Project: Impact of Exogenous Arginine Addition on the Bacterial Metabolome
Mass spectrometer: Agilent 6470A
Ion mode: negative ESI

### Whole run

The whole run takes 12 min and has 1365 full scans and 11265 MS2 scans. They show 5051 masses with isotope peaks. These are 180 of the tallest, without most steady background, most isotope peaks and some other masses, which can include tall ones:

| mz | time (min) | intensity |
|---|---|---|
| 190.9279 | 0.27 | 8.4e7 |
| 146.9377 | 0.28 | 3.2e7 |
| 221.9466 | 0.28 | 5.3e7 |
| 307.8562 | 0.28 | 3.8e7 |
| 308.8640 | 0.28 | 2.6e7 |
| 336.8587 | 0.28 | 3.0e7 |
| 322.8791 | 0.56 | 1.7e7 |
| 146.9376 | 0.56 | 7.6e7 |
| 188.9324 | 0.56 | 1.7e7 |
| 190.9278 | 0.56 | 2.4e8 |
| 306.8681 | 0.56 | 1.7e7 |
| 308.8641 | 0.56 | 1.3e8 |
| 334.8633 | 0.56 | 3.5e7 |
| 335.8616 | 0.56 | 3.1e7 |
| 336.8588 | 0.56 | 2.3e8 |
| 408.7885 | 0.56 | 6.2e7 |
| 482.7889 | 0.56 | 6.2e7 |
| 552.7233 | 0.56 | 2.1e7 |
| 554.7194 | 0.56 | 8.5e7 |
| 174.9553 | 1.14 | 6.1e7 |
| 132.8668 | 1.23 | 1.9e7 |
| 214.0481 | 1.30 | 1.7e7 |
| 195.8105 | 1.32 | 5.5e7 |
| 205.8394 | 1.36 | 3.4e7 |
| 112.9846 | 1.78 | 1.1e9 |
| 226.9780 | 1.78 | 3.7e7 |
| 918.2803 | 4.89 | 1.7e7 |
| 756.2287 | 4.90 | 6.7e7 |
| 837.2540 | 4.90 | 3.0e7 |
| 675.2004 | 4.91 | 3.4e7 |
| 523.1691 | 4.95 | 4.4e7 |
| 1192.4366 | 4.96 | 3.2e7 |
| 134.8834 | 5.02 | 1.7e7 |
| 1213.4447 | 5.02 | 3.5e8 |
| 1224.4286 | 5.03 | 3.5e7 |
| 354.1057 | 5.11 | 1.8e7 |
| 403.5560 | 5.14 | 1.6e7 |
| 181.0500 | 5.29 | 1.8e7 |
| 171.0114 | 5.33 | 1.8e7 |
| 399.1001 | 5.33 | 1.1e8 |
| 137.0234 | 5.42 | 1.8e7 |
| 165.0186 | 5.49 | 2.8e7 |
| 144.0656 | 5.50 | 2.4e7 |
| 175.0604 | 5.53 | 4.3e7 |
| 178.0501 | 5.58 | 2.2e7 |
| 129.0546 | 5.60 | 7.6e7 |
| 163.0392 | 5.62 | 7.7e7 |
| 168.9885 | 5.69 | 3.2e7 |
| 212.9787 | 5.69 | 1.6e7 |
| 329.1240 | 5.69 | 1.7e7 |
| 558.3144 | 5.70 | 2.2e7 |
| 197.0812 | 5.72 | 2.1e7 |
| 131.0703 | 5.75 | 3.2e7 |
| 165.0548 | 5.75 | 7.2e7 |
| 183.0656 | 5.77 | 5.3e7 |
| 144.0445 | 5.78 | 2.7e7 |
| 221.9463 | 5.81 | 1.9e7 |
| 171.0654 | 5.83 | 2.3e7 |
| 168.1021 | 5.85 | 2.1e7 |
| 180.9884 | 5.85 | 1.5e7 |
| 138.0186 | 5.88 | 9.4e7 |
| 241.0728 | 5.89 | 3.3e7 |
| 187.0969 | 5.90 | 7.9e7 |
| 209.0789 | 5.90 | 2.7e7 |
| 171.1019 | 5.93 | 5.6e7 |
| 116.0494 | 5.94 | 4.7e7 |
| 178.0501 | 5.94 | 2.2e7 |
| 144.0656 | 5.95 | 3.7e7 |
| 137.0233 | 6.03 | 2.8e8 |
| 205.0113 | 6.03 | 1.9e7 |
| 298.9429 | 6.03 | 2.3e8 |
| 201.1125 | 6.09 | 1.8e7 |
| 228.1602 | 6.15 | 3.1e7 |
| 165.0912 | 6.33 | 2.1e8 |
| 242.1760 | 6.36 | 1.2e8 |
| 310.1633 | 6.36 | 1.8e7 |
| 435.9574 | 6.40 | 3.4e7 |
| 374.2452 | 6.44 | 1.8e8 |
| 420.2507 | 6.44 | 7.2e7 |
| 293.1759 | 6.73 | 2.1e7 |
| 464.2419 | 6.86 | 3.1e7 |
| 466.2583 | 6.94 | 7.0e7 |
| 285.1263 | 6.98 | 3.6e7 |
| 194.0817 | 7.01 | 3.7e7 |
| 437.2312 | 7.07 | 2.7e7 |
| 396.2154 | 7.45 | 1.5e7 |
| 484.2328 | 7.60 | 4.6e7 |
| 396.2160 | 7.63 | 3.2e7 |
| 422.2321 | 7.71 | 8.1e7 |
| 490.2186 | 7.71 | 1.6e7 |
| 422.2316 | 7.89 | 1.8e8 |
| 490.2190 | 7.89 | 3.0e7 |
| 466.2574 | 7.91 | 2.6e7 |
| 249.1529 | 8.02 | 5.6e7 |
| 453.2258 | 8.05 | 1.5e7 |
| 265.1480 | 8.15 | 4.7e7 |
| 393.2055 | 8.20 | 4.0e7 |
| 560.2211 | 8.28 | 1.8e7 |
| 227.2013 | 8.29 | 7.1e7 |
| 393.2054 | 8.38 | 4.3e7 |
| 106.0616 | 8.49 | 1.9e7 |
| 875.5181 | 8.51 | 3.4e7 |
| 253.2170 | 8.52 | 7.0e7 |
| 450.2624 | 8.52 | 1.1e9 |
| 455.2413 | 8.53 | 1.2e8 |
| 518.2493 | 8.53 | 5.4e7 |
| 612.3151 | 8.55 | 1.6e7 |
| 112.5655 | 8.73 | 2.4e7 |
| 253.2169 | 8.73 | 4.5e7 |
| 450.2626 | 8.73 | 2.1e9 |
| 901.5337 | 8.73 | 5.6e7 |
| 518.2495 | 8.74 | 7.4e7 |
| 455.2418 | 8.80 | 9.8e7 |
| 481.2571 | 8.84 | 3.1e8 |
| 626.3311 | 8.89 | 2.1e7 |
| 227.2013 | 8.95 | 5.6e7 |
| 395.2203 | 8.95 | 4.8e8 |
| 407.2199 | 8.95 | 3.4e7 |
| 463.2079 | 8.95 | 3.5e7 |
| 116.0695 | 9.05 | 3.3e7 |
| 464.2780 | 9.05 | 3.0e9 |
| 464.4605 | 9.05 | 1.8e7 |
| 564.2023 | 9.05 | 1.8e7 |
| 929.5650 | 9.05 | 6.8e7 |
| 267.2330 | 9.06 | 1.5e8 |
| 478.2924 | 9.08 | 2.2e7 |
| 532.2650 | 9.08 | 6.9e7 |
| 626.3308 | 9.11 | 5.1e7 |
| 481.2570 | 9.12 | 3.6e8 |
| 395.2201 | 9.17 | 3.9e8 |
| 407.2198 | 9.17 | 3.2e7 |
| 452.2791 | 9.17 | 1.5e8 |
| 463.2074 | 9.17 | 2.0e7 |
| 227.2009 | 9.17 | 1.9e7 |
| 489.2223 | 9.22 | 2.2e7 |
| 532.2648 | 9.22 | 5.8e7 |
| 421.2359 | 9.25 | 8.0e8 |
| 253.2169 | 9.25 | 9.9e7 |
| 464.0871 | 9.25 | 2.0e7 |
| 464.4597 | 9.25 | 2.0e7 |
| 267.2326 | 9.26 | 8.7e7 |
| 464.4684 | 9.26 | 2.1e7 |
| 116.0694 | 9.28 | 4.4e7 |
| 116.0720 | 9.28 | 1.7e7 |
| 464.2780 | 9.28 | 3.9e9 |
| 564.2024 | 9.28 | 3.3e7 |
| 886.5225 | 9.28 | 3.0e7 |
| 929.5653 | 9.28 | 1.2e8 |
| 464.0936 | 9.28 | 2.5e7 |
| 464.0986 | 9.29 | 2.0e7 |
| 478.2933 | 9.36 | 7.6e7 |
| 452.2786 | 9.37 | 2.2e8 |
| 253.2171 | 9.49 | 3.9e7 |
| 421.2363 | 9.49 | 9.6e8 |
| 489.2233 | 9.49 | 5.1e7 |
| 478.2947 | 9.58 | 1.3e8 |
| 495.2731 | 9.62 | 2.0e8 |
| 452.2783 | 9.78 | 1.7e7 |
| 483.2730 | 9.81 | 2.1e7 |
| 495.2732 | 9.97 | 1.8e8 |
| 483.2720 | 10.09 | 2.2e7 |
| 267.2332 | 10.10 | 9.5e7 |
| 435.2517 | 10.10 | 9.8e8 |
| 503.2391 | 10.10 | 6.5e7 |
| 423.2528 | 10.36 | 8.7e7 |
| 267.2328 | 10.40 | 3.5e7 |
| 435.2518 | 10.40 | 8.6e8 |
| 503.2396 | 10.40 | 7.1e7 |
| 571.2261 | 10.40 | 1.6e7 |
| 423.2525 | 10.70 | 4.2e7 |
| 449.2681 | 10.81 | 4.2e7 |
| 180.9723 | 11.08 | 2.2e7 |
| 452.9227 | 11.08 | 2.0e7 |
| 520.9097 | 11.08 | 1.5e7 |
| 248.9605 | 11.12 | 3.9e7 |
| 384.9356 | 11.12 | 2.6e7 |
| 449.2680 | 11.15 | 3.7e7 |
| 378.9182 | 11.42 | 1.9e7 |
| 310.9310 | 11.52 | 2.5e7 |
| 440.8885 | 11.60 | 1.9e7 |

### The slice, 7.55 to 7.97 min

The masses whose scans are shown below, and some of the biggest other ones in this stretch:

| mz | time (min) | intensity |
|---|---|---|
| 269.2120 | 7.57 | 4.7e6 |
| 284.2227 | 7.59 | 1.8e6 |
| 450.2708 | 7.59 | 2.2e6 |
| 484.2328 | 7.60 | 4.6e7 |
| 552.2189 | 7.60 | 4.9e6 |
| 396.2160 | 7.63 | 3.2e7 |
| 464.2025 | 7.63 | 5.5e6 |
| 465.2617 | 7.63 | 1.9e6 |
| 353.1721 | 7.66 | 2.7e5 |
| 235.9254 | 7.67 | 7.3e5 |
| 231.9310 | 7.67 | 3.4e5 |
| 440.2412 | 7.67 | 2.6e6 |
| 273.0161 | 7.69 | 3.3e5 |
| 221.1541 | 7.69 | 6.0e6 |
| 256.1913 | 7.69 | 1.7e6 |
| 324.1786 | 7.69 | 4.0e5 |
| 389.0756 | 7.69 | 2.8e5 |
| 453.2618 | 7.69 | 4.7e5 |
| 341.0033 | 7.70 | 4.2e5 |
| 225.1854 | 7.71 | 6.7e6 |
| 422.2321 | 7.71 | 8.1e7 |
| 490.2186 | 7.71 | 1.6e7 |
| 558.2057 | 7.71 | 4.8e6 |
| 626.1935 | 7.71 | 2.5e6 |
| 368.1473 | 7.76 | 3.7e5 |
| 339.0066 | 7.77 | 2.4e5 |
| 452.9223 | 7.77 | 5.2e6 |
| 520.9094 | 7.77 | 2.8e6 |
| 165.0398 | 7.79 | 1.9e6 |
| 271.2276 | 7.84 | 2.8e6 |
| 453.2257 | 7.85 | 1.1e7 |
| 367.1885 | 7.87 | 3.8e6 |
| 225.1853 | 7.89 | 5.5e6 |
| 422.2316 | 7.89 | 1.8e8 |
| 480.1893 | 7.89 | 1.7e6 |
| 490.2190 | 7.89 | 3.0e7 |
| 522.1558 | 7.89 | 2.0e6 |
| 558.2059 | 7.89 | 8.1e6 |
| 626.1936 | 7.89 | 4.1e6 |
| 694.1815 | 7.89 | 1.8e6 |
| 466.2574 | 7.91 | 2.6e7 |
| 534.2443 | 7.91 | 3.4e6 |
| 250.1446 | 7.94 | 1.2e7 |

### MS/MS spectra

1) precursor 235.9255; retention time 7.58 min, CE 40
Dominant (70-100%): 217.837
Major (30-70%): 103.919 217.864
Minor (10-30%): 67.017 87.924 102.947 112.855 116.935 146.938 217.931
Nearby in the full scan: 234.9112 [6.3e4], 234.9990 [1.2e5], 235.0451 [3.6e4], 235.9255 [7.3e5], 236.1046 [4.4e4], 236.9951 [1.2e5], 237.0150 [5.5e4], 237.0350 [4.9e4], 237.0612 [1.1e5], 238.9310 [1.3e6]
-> Likely inorganic or metal-containing ion. Confidence 0.65.

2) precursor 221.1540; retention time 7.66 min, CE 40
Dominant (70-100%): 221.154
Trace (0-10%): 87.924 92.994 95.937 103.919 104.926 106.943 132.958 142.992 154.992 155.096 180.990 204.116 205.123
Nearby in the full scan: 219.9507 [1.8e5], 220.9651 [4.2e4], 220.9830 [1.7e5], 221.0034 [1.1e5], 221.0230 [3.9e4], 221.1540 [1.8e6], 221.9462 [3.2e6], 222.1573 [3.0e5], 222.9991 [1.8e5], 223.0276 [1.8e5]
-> Ion C14H21O2-, likely [M-H]- of C14H22O2; structure open.

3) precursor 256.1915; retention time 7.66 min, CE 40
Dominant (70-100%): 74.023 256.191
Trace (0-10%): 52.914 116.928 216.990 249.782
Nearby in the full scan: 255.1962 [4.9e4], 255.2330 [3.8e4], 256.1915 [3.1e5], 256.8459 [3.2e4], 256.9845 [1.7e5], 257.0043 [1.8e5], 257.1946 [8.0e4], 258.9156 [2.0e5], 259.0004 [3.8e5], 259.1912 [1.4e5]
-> Likely N-Lauroylglycine, CCCCCCCCCCCC(=O)NCC(=O)O or a close isomer (C14H27NO3, [M-H]-). Confidence 0.83.
Peak formulas, by exact mass: 74.023 C2H4NO2- | 256.191 C14H26NO3- (precursor)

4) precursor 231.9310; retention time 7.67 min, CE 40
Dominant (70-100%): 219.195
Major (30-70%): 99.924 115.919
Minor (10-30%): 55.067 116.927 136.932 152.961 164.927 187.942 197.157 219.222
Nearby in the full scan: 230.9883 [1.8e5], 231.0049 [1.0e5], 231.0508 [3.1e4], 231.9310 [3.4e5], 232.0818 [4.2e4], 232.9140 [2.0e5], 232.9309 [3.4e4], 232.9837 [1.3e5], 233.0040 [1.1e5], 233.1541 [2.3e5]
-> Likely inorganic or metal-containing ion. Confidence 0.65.

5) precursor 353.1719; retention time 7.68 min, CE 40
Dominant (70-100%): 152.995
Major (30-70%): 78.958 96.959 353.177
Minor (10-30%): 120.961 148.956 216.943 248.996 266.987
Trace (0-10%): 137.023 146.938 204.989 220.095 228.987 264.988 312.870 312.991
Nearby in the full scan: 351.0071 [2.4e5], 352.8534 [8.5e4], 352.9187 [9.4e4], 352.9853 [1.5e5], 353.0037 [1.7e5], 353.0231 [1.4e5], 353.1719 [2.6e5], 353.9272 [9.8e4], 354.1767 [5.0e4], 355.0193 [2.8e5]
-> Tentatively the lipid LPA 12:0 (C15H31O7P, [M-H]-). Confidence 0.60. The spectrum may be mixed.
Peak formulas, by exact mass: 78.958 O3P- | 137.023 C7H5O3- | 152.995 C3H6O5P-

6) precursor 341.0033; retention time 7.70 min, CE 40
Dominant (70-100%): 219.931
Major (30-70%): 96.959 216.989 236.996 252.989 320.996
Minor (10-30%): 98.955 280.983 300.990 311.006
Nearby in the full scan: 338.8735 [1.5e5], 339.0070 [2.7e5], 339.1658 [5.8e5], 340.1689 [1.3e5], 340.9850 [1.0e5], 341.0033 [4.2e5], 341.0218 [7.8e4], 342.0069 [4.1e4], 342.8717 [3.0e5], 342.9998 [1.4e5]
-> Precursor loses HF to 320.996, C2H4O2 to 280.983. No formula scored well. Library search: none.

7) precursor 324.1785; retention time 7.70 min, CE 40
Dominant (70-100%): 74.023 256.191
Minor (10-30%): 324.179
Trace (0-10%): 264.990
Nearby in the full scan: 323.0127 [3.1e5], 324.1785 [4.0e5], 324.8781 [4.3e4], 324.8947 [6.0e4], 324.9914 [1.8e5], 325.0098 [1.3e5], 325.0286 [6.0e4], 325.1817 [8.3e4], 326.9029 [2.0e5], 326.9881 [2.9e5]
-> Appears at about the same time as scan 3, and together they fit one molecule, C14H27NO3, as [M-H]- there and [M-H+HCOONa]- here. Likely N-Lauroylglycine, CCCCCCCCCCCC(=O)NCC(=O)O or a close isomer (C14H27NO3, [M-H+HCOONa]-). This ion alone may not settle the call. Confidence 0.70.
Peak formulas, by exact mass: 74.023 C2H4NO2- | 256.191 C14H26NO3- loss of CHNaO2 | 324.179 C15H27NNaO5- (precursor)

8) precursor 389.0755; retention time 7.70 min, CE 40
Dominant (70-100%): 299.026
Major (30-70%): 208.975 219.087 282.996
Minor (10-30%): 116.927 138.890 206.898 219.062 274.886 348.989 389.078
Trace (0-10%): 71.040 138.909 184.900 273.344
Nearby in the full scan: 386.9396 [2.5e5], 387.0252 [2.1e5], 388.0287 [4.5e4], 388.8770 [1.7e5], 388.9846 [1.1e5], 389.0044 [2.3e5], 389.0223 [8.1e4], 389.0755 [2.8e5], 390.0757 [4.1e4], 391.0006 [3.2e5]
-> Tentative formulas, best first: C14H18N2O9P-, score 0.76. Top candidate: [M-H]- of C14H19N2O9P. Under C14H18N2O9P-: fragments: 299.026 C7H12N2O9P-, 282.996 C6H8N2O9P-, 219.087 C9H15O6-. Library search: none. The spectrum may be mixed.

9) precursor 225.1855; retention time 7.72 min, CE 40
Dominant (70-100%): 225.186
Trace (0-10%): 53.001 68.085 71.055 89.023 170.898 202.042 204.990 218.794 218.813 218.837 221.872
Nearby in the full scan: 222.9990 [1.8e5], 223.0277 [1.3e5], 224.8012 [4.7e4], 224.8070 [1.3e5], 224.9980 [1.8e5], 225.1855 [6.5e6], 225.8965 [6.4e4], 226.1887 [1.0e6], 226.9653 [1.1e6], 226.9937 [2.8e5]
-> Ion formula probably C14H25O2-.

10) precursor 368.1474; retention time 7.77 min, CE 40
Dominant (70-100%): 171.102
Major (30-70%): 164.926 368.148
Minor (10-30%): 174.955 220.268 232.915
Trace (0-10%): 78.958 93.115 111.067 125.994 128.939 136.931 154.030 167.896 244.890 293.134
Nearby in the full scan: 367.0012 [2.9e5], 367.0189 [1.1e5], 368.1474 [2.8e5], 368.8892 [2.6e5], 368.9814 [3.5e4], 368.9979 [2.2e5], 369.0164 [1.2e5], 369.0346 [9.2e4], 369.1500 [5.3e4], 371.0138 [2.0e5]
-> Tentatively the lipid LPE 9:1;O (C14H28NO8P, [M-H]-). This scan alone may not settle the call. Confidence 0.51.
Peak formulas, by exact mass: 78.958 O3P- | 171.102 C9H15O3- | 368.148 C14H27NO8P- (precursor)

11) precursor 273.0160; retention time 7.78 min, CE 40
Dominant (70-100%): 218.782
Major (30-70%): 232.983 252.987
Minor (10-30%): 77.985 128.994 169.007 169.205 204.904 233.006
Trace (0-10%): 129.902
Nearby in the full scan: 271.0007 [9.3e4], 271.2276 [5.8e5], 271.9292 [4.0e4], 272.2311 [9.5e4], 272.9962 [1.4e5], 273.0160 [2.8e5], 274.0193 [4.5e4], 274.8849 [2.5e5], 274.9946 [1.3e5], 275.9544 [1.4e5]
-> Likely inorganic or metal-containing ion. Confidence 0.65.

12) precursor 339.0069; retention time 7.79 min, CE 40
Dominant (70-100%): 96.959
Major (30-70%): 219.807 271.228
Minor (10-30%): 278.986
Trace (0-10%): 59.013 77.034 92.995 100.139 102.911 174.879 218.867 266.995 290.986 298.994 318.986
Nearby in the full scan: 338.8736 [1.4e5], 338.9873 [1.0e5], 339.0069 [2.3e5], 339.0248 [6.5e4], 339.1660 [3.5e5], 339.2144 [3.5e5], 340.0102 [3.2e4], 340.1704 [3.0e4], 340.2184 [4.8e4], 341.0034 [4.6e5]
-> Likely inorganic or metal-containing ion. This scan alone may not settle the call. Confidence 0.78. The spectrum may be mixed.

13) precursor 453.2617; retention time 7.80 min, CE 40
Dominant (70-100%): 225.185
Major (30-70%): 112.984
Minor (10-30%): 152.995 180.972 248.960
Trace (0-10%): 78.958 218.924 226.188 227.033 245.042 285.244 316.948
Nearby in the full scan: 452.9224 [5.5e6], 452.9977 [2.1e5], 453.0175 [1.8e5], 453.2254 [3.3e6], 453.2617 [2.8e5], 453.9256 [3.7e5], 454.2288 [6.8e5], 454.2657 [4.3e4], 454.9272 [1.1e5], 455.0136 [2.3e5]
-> Ion formula probably C21H42O8P-. This ion alone may not settle the call. Confidence 0.84. The spectrum may be mixed.
Peak formulas, by exact mass: 78.958 O3P- | 152.995 C3H6O5P- | 225.185 C14H25O2- | 285.244 C17H33O3-

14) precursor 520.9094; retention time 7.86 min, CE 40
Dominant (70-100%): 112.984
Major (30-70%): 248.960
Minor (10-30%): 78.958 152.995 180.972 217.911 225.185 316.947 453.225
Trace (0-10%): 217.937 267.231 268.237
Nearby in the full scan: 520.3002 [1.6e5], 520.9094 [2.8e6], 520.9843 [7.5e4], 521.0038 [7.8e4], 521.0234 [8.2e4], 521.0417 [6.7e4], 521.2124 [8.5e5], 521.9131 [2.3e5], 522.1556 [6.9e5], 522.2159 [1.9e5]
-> Likely inorganic or metal-containing ion. Confidence 0.80.

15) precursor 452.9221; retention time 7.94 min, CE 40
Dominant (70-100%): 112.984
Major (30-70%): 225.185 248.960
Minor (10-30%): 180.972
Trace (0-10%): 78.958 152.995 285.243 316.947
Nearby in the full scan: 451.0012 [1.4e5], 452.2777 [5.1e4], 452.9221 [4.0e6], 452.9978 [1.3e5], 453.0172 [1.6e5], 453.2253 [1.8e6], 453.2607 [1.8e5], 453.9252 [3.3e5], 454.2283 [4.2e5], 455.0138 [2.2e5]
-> Probably not a sample metabolite as such: salt cluster ion, C7H7O14Na6-. Confidence 0.90.

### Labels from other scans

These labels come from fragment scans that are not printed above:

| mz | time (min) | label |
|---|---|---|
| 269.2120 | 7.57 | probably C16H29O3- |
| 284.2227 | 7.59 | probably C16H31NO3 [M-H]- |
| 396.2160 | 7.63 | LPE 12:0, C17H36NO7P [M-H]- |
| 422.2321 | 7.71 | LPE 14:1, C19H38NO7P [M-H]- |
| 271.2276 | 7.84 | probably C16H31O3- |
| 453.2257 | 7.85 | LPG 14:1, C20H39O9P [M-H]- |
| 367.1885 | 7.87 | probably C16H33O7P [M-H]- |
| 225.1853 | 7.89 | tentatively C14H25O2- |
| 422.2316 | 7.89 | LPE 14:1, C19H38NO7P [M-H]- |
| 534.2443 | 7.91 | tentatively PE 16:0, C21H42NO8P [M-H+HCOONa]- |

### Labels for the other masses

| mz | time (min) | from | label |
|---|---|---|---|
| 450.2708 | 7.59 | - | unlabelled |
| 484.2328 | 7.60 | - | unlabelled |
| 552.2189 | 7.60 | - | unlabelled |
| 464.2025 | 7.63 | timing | probably [M-H+HCOONa]- of the molecule that gives 396.2160 (LPE 12:0) |
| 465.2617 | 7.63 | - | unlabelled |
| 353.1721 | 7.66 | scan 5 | tentatively LPA 12:0, C15H31O7P [M-H]- (the spectrum may be mixed) |
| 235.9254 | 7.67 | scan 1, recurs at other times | probably an inorganic or metal-containing ion (perhaps background, or a peak's tail) |
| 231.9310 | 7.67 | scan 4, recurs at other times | probably an inorganic or metal-containing ion (perhaps background, or a peak's tail) |
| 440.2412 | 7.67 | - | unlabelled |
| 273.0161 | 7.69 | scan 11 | probably an inorganic or metal-containing ion |
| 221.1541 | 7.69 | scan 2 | probably C14H22O2 [M-H]- |
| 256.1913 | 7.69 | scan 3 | likely N-Lauroylglycine or an isomer, C14H27NO3 [M-H]- |
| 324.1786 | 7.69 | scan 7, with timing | probably [M-H+HCOONa]- of the molecule that gives 256.1913 (likely N-Lauroylglycine or an isomer) |
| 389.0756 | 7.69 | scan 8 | unlabelled |
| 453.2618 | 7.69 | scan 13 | tentatively C21H42O8P- (the spectrum may be mixed) |
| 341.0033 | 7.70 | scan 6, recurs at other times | unlabelled (perhaps background, or a peak's tail) |
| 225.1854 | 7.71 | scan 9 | tentatively C14H25O2- |
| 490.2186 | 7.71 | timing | probably [M-H+HCOONa]- of the molecule that gives 422.2321 (LPE 14:1) |
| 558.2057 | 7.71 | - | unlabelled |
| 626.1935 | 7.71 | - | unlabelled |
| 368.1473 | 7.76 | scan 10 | tentatively LPE 9:1;O, C14H28NO8P [M-H]- |
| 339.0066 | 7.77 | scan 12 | probably an inorganic or metal-containing ion |
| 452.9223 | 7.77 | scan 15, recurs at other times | probably a salt cluster ion (perhaps background, or a peak's tail) |
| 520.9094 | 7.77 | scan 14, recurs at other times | probably an inorganic or metal-containing ion (perhaps background, or a peak's tail) |
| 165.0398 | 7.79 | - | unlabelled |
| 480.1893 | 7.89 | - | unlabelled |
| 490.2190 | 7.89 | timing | probably [M-H+HCOONa]- of the molecule that gives 422.2316 (LPE 14:1) |
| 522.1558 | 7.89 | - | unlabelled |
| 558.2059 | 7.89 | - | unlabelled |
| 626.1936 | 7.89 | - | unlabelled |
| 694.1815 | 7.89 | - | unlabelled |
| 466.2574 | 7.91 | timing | probably [M-H]- of the molecule that gives 534.2443 (tentatively PE 16:0) |
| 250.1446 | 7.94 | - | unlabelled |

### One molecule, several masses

- At 7.63 min, 2 masses probably come from one molecule, LPE 12:0 (C17H36NO7P): 396.2160 [M-H]- and 464.2025 [M-H+HCOONa]-.
- At 7.69 min, 2 masses probably come from one molecule, likely N-Lauroylglycine or an isomer (C14H27NO3): 256.1913 [M-H]- and 324.1786 [M-H+HCOONa]-.
- At 7.71 min, 2 masses probably come from one molecule, LPE 14:1 (C19H38NO7P): 422.2321 [M-H]- and 490.2186 [M-H+HCOONa]-.
- At 7.89 min, 2 masses probably come from one molecule, LPE 14:1 (C19H38NO7P): 422.2316 [M-H]- and 490.2190 [M-H+HCOONa]-.
- At 7.91 min, 2 masses probably come from one molecule, tentatively PE 16:0 (C21H42NO8P): 534.2443 [M-H+HCOONa]- and 466.2574 [M-H]-.